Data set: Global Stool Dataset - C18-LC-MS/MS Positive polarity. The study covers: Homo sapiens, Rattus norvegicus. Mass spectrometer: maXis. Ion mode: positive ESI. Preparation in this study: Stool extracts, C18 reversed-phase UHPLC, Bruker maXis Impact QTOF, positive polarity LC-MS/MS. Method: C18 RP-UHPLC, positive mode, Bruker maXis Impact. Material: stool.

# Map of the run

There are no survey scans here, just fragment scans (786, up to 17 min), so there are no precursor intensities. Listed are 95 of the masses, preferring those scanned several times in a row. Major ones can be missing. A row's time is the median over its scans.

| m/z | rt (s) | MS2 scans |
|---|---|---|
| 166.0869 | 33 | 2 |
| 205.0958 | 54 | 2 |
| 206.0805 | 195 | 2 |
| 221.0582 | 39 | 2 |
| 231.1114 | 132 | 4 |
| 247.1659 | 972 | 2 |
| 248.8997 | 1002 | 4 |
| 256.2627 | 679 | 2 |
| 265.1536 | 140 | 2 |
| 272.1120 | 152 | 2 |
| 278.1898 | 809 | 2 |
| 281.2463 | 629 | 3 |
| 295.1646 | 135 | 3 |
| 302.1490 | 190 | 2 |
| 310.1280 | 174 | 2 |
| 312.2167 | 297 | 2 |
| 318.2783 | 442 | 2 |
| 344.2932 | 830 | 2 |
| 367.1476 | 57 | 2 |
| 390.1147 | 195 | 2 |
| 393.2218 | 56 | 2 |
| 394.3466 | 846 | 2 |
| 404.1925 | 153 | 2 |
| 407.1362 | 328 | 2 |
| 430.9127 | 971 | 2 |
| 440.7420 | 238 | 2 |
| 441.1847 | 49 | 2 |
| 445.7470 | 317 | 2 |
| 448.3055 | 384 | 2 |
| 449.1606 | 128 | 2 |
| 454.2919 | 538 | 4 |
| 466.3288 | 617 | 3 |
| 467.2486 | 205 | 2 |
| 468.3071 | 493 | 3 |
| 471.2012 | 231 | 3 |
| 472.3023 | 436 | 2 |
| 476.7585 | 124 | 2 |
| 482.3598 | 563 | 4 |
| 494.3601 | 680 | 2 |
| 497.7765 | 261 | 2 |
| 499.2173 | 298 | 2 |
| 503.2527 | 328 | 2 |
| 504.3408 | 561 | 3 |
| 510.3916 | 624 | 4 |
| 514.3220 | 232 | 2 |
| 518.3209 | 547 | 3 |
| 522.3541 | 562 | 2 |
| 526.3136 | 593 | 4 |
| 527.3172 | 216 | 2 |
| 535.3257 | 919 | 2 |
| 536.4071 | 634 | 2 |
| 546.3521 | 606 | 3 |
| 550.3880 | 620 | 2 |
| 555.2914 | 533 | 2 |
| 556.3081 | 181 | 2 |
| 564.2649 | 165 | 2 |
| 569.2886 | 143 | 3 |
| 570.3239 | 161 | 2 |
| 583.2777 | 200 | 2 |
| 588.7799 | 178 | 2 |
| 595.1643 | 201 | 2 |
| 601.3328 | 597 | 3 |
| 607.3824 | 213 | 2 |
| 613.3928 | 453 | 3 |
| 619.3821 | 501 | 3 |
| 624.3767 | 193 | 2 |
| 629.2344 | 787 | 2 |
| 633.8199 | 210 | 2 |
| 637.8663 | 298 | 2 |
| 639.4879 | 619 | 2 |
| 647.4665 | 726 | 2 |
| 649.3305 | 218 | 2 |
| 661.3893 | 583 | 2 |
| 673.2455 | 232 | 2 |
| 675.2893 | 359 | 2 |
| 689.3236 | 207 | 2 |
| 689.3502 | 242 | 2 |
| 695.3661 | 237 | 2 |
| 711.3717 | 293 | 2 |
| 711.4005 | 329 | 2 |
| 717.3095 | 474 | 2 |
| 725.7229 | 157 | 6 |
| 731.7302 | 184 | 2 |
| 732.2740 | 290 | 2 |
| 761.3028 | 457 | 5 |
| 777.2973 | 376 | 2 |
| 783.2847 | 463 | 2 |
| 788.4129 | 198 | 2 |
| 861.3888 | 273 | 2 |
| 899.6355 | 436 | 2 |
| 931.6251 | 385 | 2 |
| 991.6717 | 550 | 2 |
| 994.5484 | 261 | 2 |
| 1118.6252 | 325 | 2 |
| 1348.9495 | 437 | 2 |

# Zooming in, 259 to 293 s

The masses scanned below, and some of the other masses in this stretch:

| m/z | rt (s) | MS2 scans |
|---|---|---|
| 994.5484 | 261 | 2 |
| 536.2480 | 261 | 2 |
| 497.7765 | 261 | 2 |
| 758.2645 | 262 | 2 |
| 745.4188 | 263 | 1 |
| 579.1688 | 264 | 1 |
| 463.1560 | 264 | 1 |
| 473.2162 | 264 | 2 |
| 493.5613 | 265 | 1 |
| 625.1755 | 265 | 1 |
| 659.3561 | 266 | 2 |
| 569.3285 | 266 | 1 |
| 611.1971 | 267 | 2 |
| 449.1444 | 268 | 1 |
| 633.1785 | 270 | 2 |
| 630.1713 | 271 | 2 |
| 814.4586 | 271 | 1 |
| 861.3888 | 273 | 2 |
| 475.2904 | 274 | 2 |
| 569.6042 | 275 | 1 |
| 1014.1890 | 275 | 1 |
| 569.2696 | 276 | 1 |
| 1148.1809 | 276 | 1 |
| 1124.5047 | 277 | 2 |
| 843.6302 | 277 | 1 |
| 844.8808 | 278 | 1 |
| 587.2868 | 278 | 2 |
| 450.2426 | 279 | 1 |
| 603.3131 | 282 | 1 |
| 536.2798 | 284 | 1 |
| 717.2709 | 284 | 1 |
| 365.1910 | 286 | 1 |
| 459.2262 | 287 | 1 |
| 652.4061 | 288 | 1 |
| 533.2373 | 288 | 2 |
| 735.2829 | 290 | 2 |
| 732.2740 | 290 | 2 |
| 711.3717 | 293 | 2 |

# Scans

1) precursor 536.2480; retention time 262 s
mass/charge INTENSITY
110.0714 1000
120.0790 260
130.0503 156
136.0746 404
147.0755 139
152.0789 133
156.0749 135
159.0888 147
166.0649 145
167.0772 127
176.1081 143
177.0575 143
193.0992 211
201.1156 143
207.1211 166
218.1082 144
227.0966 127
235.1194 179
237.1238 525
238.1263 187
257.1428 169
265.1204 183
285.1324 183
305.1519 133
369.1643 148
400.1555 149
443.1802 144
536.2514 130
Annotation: Small ions: 147.0755 C5H11N2O3+, 130.0503 C5H8NO3+.

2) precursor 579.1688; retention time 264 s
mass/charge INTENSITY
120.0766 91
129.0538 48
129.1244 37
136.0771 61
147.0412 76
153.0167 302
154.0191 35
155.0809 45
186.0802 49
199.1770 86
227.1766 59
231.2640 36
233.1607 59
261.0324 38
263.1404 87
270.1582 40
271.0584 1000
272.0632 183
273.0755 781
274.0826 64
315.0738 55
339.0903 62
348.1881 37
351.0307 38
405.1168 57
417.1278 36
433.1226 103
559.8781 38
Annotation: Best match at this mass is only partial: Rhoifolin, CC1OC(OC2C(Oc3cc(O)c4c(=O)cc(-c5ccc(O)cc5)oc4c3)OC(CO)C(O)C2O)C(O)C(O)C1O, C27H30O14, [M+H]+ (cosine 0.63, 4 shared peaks).

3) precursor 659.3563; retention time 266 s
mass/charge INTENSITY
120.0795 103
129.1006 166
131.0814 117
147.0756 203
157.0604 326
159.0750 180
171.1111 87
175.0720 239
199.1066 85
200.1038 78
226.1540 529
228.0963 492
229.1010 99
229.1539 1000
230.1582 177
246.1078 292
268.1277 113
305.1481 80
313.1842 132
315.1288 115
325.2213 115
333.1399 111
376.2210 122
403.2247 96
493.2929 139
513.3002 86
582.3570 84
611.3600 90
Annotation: Small ions: 147.0756 C5H11N2O3+.

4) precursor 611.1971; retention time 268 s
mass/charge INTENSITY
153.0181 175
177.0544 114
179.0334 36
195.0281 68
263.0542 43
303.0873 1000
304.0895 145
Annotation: [M+H]+ of C28H34O15; a weak lead is Hesperidin, COc1ccc(C2CC(=O)c3c(O)cc(OC4OC(COC5OC(C)C(O)C(O)C5O)C(O)C(O)C4O)cc3O2)cc1O or something close to it. Estimated probability 0.52. Likely class: Flavonoids.
Peak assignments:
  303.0873 C16H15O6+
  263.0542 C13H11O6+
  195.0281 C9H7O5+
  177.0544 C10H9O3+
  153.0181 C7H5O4+

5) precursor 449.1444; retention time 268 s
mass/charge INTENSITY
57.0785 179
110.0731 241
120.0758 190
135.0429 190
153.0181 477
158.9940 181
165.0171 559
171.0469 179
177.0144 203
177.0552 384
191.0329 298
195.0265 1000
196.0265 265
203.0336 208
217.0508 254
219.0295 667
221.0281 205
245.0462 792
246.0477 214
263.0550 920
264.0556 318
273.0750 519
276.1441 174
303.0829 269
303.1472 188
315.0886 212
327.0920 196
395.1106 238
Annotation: Ion formula probably C22H25O10+.

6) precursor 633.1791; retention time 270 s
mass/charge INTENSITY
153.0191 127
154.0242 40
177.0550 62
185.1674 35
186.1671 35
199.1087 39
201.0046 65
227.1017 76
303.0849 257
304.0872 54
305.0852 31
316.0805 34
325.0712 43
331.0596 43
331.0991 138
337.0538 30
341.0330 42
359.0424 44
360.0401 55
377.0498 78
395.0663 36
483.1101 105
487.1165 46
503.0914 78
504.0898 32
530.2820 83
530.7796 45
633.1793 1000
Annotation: Elutes with scan 4, and together they fit one molecule, C28H34O15, as [M+H]+ there and [M+Na]+ here. That would make the ion C28H34NaO15+.
Peak assignments:
  633.1793 C28H34NaO15+ precursor
  487.1165 C22H24NaO11+
  377.0498 C17H13O10+
  331.0596 C20H11O5+
  303.0849 C16H15O6+
  199.1087 C12H16NaO+
  177.0550 C10H9O3+
Structure candidates for C28H34O15 [M+Na]+, most likely first:
  0.07 Hesperidin, COc1ccc(C2CC(=O)c3c(O)cc(OC4OC(COC5OC(C)C(O)C(O)C5O)C(O)C(O)C4O)cc3O2)cc1O
  0.05 COc1ccc(C=CC(=O)c2c(O)cc(OC3OC(CO)C(O)C(O)C3OC3OC(C)C(O)C(O)C3O)cc2O)cc1O
  0.04 COc1ccc(C2CC(=O)c3c(O)cc(OC4OC(C(O)C5OC(C)C(O)C(O)C5O)C(O)C(O)C4O)cc3O2)cc1O
  0.04 Clematin, COc1cc(C2CC(=O)c3c(O)cc(OC4OC(COC5OC(C)C(O)C(O)C5O)C(O)C(O)C4O)cc3O2)ccc1O
  0.04 COc1cc(O)cc(C2CC(=O)c3c(O)cc(OC4OC(CO)C(O)C(O)C4OC4OC(C)C(O)C(O)C4O)cc3O2)c1
  0.76 not listed

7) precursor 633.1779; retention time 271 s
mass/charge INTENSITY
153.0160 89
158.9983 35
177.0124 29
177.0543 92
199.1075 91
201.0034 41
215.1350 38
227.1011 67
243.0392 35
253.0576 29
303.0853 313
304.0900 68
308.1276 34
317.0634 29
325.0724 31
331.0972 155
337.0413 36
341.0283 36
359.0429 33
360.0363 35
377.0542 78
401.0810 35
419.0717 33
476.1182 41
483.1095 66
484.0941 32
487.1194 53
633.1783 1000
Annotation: Elutes with scan 4, and the two masses fit one molecule, C28H34O15, as [M+H]+ there and [M+Na]+ here. Without that clue: [M+Na]+ of C28H34O15: Neohesperidin, COc1ccc(C2CC(=O)c3c(O)cc(OC4OC(CO)C(O)C(O)C4OC4OC(C)C(O)C(O)C4O)cc3O2)cc1O, or an isomer much like it. Estimated probability 0.93. Likely class: Flavonoids.
Peak assignments:
  633.1783 C28H34NaO15+ precursor
  487.1194 C22H24NaO11+
  484.0941 C22H21NaO11+•
  401.0810 C18H18NaO9+
  341.0283 C17H9O8+
  325.0724 C9H18NaO11+
  303.0853 C16H15O6+
  201.0034 C7H5O7+
  199.1075 C12H16NaO+
  177.0543 C10H9O3+
  153.0160 C5H6NaO4+
Structure candidates for C28H34O15 [M+Na]+, most likely first:
  0.30 Neohesperidin, COc1ccc(C2CC(=O)c3c(O)cc(OC4OC(CO)C(O)C(O)C4OC4OC(C)C(O)C(O)C4O)cc3O2)cc1O
  0.13 Hesperidin, COc1ccc(C2CC(=O)c3c(O)cc(OC4OC(COC5OC(C)C(O)C(O)C5O)C(O)C(O)C4O)cc3O2)cc1O
  0.08 COc1cc(C2CC(=O)c3c(O)cc(OC4OC(CO)C(O)C(O)C4OC4OC(C)C(O)C(O)C4O)cc3O2)ccc1O
  0.07 COc1ccc(C=CC(=O)c2c(O)cc(OC3OC(CO)C(O)C(O)C3OC3OC(C)C(O)C(O)C3O)cc2O)cc1O
  0.06 Clematin, COc1cc(C2CC(=O)c3c(O)cc(OC4OC(COC5OC(C)C(O)C(O)C5O)C(O)C(O)C4O)cc3O2)ccc1O
  0.36 not listed

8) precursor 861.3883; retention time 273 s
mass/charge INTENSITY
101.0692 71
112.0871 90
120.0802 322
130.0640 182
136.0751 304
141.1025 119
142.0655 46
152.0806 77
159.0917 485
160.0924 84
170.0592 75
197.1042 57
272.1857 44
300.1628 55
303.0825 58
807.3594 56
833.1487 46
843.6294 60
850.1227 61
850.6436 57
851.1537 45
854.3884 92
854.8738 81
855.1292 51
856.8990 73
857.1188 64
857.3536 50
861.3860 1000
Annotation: Small ions: 152.0806 C7H10N3O+, 142.0655 C10H8N+, 141.1025 C7H13N2O+, 130.0640 C9H8N+, 120.0802 C8H10N+.

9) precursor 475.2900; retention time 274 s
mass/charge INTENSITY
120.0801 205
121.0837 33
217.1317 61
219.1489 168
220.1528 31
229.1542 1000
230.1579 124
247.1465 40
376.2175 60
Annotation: C25H39N4O5+; most likely C25H38N4O5 as [M+H]+. No structure assigned. Estimated probability 0.96.
Peak assignments:
  247.1465 C19H19+
  229.1542 C11H21N2O3+
  219.1489 C13H19N2O+
  217.1317 C13H17N2O+
  120.0801 C8H10N+
Structure candidates for C25H38N4O5 [M+H]+, most likely first:
  0.12 CCC(C)C(NC(=O)C1CCCN1C(=O)C(Cc1ccccc1)NC(=O)C(N)C(C)C)C(=O)O (in silico)
  0.05 CC(C)CC(NC(=O)C1CCCN1C(=O)C(Cc1ccccc1)NC(=O)C(N)C(C)C)C(=O)O (in silico)
  0.83 not listed

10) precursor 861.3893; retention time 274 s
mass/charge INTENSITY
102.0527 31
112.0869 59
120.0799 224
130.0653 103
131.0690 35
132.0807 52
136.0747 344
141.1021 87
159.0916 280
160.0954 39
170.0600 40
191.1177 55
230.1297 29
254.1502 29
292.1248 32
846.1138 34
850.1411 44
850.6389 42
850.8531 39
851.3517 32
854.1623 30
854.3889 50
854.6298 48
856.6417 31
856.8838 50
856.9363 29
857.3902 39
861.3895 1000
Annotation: Small ions: 141.1021 C7H13N2O+, 132.0807 C9H10N+, 130.0653 C9H8N+, 120.0799 C8H10N+.

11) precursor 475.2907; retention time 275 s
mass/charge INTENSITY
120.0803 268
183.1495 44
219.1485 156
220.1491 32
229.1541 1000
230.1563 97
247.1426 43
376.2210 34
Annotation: C25H39N4O5+; most likely C25H38N4O5 as [M+H]+. No structure assigned. Estimated probability 0.98.
Peak assignments:
  247.1426 C14H19N2O2+
  229.1541 C11H21N2O3+
  219.1485 C13H19N2O+
  183.1495 C10H19N2O+
  120.0803 C8H10N+
Structure candidates for C25H38N4O5 [M+H]+, most likely first:
  0.12 CCC(C)C(NC(=O)C1CCCN1C(=O)C(Cc1ccccc1)NC(=O)C(N)C(C)C)C(=O)O (in silico)
  0.05 CC(C)CC(NC(=O)C1CCCN1C(=O)C(Cc1ccccc1)NC(=O)C(N)C(C)C)C(=O)O (in silico)
  0.83 not listed

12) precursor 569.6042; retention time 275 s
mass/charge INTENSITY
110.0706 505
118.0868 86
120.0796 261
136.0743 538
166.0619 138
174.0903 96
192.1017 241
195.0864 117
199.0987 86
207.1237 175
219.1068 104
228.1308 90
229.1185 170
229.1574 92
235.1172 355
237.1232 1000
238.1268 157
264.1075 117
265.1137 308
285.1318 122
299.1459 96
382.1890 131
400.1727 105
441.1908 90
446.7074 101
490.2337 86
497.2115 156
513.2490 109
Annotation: Small ions: 120.0796 C8H10N+, 118.0868 C5H12NO2+, 110.0706 C5H8N3+.

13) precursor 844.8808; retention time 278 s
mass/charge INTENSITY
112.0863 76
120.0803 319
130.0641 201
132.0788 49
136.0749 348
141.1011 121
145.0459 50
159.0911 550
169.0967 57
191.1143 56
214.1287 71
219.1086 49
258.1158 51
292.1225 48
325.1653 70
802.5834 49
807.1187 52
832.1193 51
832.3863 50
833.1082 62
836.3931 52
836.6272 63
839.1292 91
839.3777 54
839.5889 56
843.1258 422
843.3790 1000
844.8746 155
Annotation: Small ions: 159.0911 C10H11N2+, 130.0641 C9H8N+, 120.0803 C8H10N+, 112.0863 C5H10N3+.

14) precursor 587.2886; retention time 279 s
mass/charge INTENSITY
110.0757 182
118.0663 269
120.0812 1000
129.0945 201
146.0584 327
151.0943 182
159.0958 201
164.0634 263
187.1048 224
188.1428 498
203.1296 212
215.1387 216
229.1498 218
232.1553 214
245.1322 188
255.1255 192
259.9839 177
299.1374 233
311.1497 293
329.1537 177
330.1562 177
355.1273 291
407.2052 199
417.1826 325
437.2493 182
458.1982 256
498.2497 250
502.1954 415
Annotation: Ion formula probably C33H39N4O6+. A better scan would help confirm this. Estimated probability 0.61.
Peak assignments:
  502.1954 C28H28N3O6+ (C5H11N lost)
  498.2497 C31H34N2O4+•
  458.1982 C31H26N2O2+•
  417.1826 C30H25O2+
  407.2052 C23H27N4O3+
  355.1273 C19H19N2O5+
  330.1562 C18H22N2O4+•
  329.1537 C23H21O2+
  299.1374 C17H19N2O3+
  255.1255 C16H17NO2+•
  245.1322 C19H17+
  232.1553 C14H20N2O+•
  215.1387 C10H19N2O3+
  188.1428 C13H18N+
  146.0584 C7H6N4+•
  120.0812 C8H10N+

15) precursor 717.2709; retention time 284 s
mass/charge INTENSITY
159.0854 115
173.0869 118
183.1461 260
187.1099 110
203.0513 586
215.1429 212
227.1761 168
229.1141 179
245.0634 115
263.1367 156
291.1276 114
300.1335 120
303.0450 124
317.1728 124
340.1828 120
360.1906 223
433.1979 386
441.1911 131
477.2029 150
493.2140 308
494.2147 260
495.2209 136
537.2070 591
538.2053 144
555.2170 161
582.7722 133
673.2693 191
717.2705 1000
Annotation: Ion formula probably C34H46NaO15+. Estimated probability 0.80.
Peak assignments:
  717.2705 C34H46NaO15+ precursor
  555.2170 C28H36NaO10+
  538.2053 C26H34O12+•
  537.2070 C28H34NaO9+
  494.2147 C25H34O10+•
  493.2140 C18H37O15+
  215.1429 C15H19O+
  203.0513 C6H12NaO6+
  187.1099 C13H15O+
Structure candidates for C34H46O15 [M+Na]+, most likely first:
  0.21 Nomilin glucoside, CC(=O)OC1CC(=O)OC(C)(C)C2CC(=O)C3(C)C(CCC(C)(C(OC4OC(CO)C(O)C(O)C4O)c4ccoc4)C34OC4C(=O)O)C12C
  0.79 not listed

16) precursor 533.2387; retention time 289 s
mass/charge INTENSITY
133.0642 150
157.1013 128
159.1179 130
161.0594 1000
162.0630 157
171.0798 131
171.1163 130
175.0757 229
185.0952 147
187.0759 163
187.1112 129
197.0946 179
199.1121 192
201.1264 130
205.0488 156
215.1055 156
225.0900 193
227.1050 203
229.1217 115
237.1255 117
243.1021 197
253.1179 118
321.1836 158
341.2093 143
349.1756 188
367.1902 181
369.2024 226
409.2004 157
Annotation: [M+H]+ of C28H36O10; a weak lead is Nomilinic acid, CC(=O)OC(CC(=O)O)C1(C)C(C(C)(C)O)CC(=O)C2(C)C1CCC1(C)C(c3ccoc3)OC(=O)C3OC312 or something close to it. Estimated probability 0.51.
Peak assignments:
  409.2004 C25H29O5+
  369.2024 C23H29O4+
  367.1902 C23H27O4+
  341.2093 C22H29O3+
  321.1836 C22H25O2+
  243.1021 C15H15O3+
  237.1255 C17H17O+
  229.1217 C15H17O2+
  227.1050 C15H15O2+
  225.0900 C15H13O2+
  215.1055 C14H15O2+
  205.0488 C11H9O4+
  201.1264 C14H17O+
  199.1121 C14H15O+
  197.0946 C14H13O+
  187.1112 C13H15O+
  187.0759 C12H11O2+
  185.0952 C13H13O+
  175.0757 C11H11O2+
  171.1163 C13H15+
  171.0798 C12H11O+
  161.0594 C10H9O2+
  157.1013 C12H13+
  133.0642 C9H9O+
Structure candidates for C28H36O10 [M+H]+, most likely first:
  0.29 Nomilinic acid, CC(=O)OC(CC(=O)O)C1(C)C(C(C)(C)O)CC(=O)C2(C)C1CCC1(C)C(c3ccoc3)OC(=O)C3OC312
  0.06 CC(=O)OC(C)(C)C1C(=O)CC2(C)C(CCC3(C)C(c4ccoc4)OC(=O)C4OC432)C1(C)C(O)CC(=O)O
  0.05 CC(=O)OC1CC2C(C)(C)OC(=O)CC(O)C2(C)C2C(O)CC3(C)C(c4ccoc4)OC(=O)C4OC43C12C
  0.60 not listed

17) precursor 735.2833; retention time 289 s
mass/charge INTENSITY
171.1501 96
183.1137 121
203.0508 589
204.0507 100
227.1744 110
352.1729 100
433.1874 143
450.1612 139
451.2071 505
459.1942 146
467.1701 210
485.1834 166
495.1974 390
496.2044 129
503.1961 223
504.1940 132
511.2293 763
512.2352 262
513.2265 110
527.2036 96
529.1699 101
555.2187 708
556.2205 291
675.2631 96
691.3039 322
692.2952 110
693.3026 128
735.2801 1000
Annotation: Ion formula probably C34H48NaO16+. Estimated probability 0.56.
Peak assignments:
  735.2801 C34H48NaO16+ precursor
  555.2187 C28H36NaO10+
  529.1699 C18H34NaO16+
  496.2044 C26H33NaO8+•
  495.1974 C26H32NaO8+
  467.1701 C17H32NaO13+
  450.1612 C24H27NaO7+•
  433.1874 C16H33O13+
  203.0508 C6H12NaO6+
Structure candidates for C34H48O16 [M+Na]+, most likely first:
  0.20 Nomilinic acid glycoside, CC(=O)OC(CC(=O)O)C1(C)C(C(C)(C)O)CC(=O)C2(C)C1CCC(C)(C(OC1OC(CO)C(O)C(O)C1O)c1ccoc1)C21OC1C(=O)O
  0.04 CC(=O)OC(CC(=O)O)C1(C)C(C(C)(C)O)CC(=O)C2(C)C1CCC(C)(C(OC1OC(CO)C(O)C(O)C1O)c1ccco1)C21OC1C(=O)O
  0.76 not listed

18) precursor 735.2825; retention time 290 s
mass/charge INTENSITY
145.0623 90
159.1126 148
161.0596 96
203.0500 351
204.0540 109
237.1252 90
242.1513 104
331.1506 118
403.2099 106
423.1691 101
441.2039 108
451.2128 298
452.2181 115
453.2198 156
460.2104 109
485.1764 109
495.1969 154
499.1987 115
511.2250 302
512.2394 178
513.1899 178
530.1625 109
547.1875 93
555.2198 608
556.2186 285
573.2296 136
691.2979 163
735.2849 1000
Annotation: Ion formula probably C34H48NaO16+. Estimated probability 0.52.
Peak assignments:
  735.2849 C34H48NaO16+ precursor
  573.2296 C28H38NaO11+
  555.2198 C28H36NaO10+
  530.1625 C23H30O14+•
  513.1899 C22H34NaO12+
  495.1969 C26H32NaO8+
  460.2104 C25H32O8+•
  423.1691 C14H31O14+
  331.1506 C17H24NaO5+
  161.0596 C10H9O2+
  145.0623 C8H10NaO+
Structure candidates for C34H48O16 [M+Na]+, most likely first:
  0.16 Nomilinic acid glycoside, CC(=O)OC(CC(=O)O)C1(C)C(C(C)(C)O)CC(=O)C2(C)C1CCC(C)(C(OC1OC(CO)C(O)C(O)C1O)c1ccoc1)C21OC1C(=O)O
  0.84 not listed

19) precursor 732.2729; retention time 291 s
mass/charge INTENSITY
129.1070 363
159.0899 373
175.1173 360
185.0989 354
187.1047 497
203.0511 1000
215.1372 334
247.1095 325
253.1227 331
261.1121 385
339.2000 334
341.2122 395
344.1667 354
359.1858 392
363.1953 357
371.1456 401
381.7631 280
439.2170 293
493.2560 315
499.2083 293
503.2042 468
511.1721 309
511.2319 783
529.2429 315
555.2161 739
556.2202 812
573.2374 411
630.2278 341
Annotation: Unassigned.

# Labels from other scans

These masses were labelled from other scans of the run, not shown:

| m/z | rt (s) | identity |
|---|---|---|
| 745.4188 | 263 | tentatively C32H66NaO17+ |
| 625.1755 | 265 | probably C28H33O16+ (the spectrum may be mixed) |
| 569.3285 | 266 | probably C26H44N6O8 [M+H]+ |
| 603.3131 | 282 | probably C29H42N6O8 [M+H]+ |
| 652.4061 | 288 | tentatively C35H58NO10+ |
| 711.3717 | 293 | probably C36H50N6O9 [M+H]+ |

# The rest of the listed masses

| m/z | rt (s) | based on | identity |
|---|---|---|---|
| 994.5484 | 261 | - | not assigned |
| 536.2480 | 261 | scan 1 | not assigned |
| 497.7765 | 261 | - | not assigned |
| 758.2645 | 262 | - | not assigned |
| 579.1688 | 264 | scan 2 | not assigned |
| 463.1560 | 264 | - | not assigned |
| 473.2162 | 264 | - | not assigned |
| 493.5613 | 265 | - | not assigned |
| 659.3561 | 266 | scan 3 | not assigned |
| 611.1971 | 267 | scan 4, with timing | tentatively Hesperidin or an isomer, C28H34O15 [M+H]+, though it may just be [M+H]+ of the molecule that gives 633.1785 (Neohesperidin or an isomer) |
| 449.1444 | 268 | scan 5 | tentatively C22H25O10+ |
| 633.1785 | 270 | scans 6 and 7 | Neohesperidin or an isomer, C28H34O15 [M+Na]+ |
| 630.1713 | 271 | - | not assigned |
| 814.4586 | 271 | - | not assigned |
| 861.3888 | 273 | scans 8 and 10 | not assigned |
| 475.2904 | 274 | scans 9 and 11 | probably C25H38N4O5 [M+H]+ |
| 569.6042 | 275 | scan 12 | not assigned |
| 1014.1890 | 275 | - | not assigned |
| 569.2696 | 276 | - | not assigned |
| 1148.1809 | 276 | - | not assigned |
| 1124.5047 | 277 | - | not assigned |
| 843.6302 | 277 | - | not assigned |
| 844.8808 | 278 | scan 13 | not assigned |
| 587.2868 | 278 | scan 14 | tentatively C33H39N4O6+ |
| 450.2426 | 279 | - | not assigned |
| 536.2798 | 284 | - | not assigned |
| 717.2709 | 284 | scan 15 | tentatively C34H46NaO15+ |
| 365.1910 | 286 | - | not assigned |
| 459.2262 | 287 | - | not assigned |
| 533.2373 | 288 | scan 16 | tentatively Nomilinic acid or an isomer, C28H36O10 [M+H]+ |
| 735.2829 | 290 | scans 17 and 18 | tentatively C34H48NaO16+ |
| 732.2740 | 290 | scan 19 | not assigned |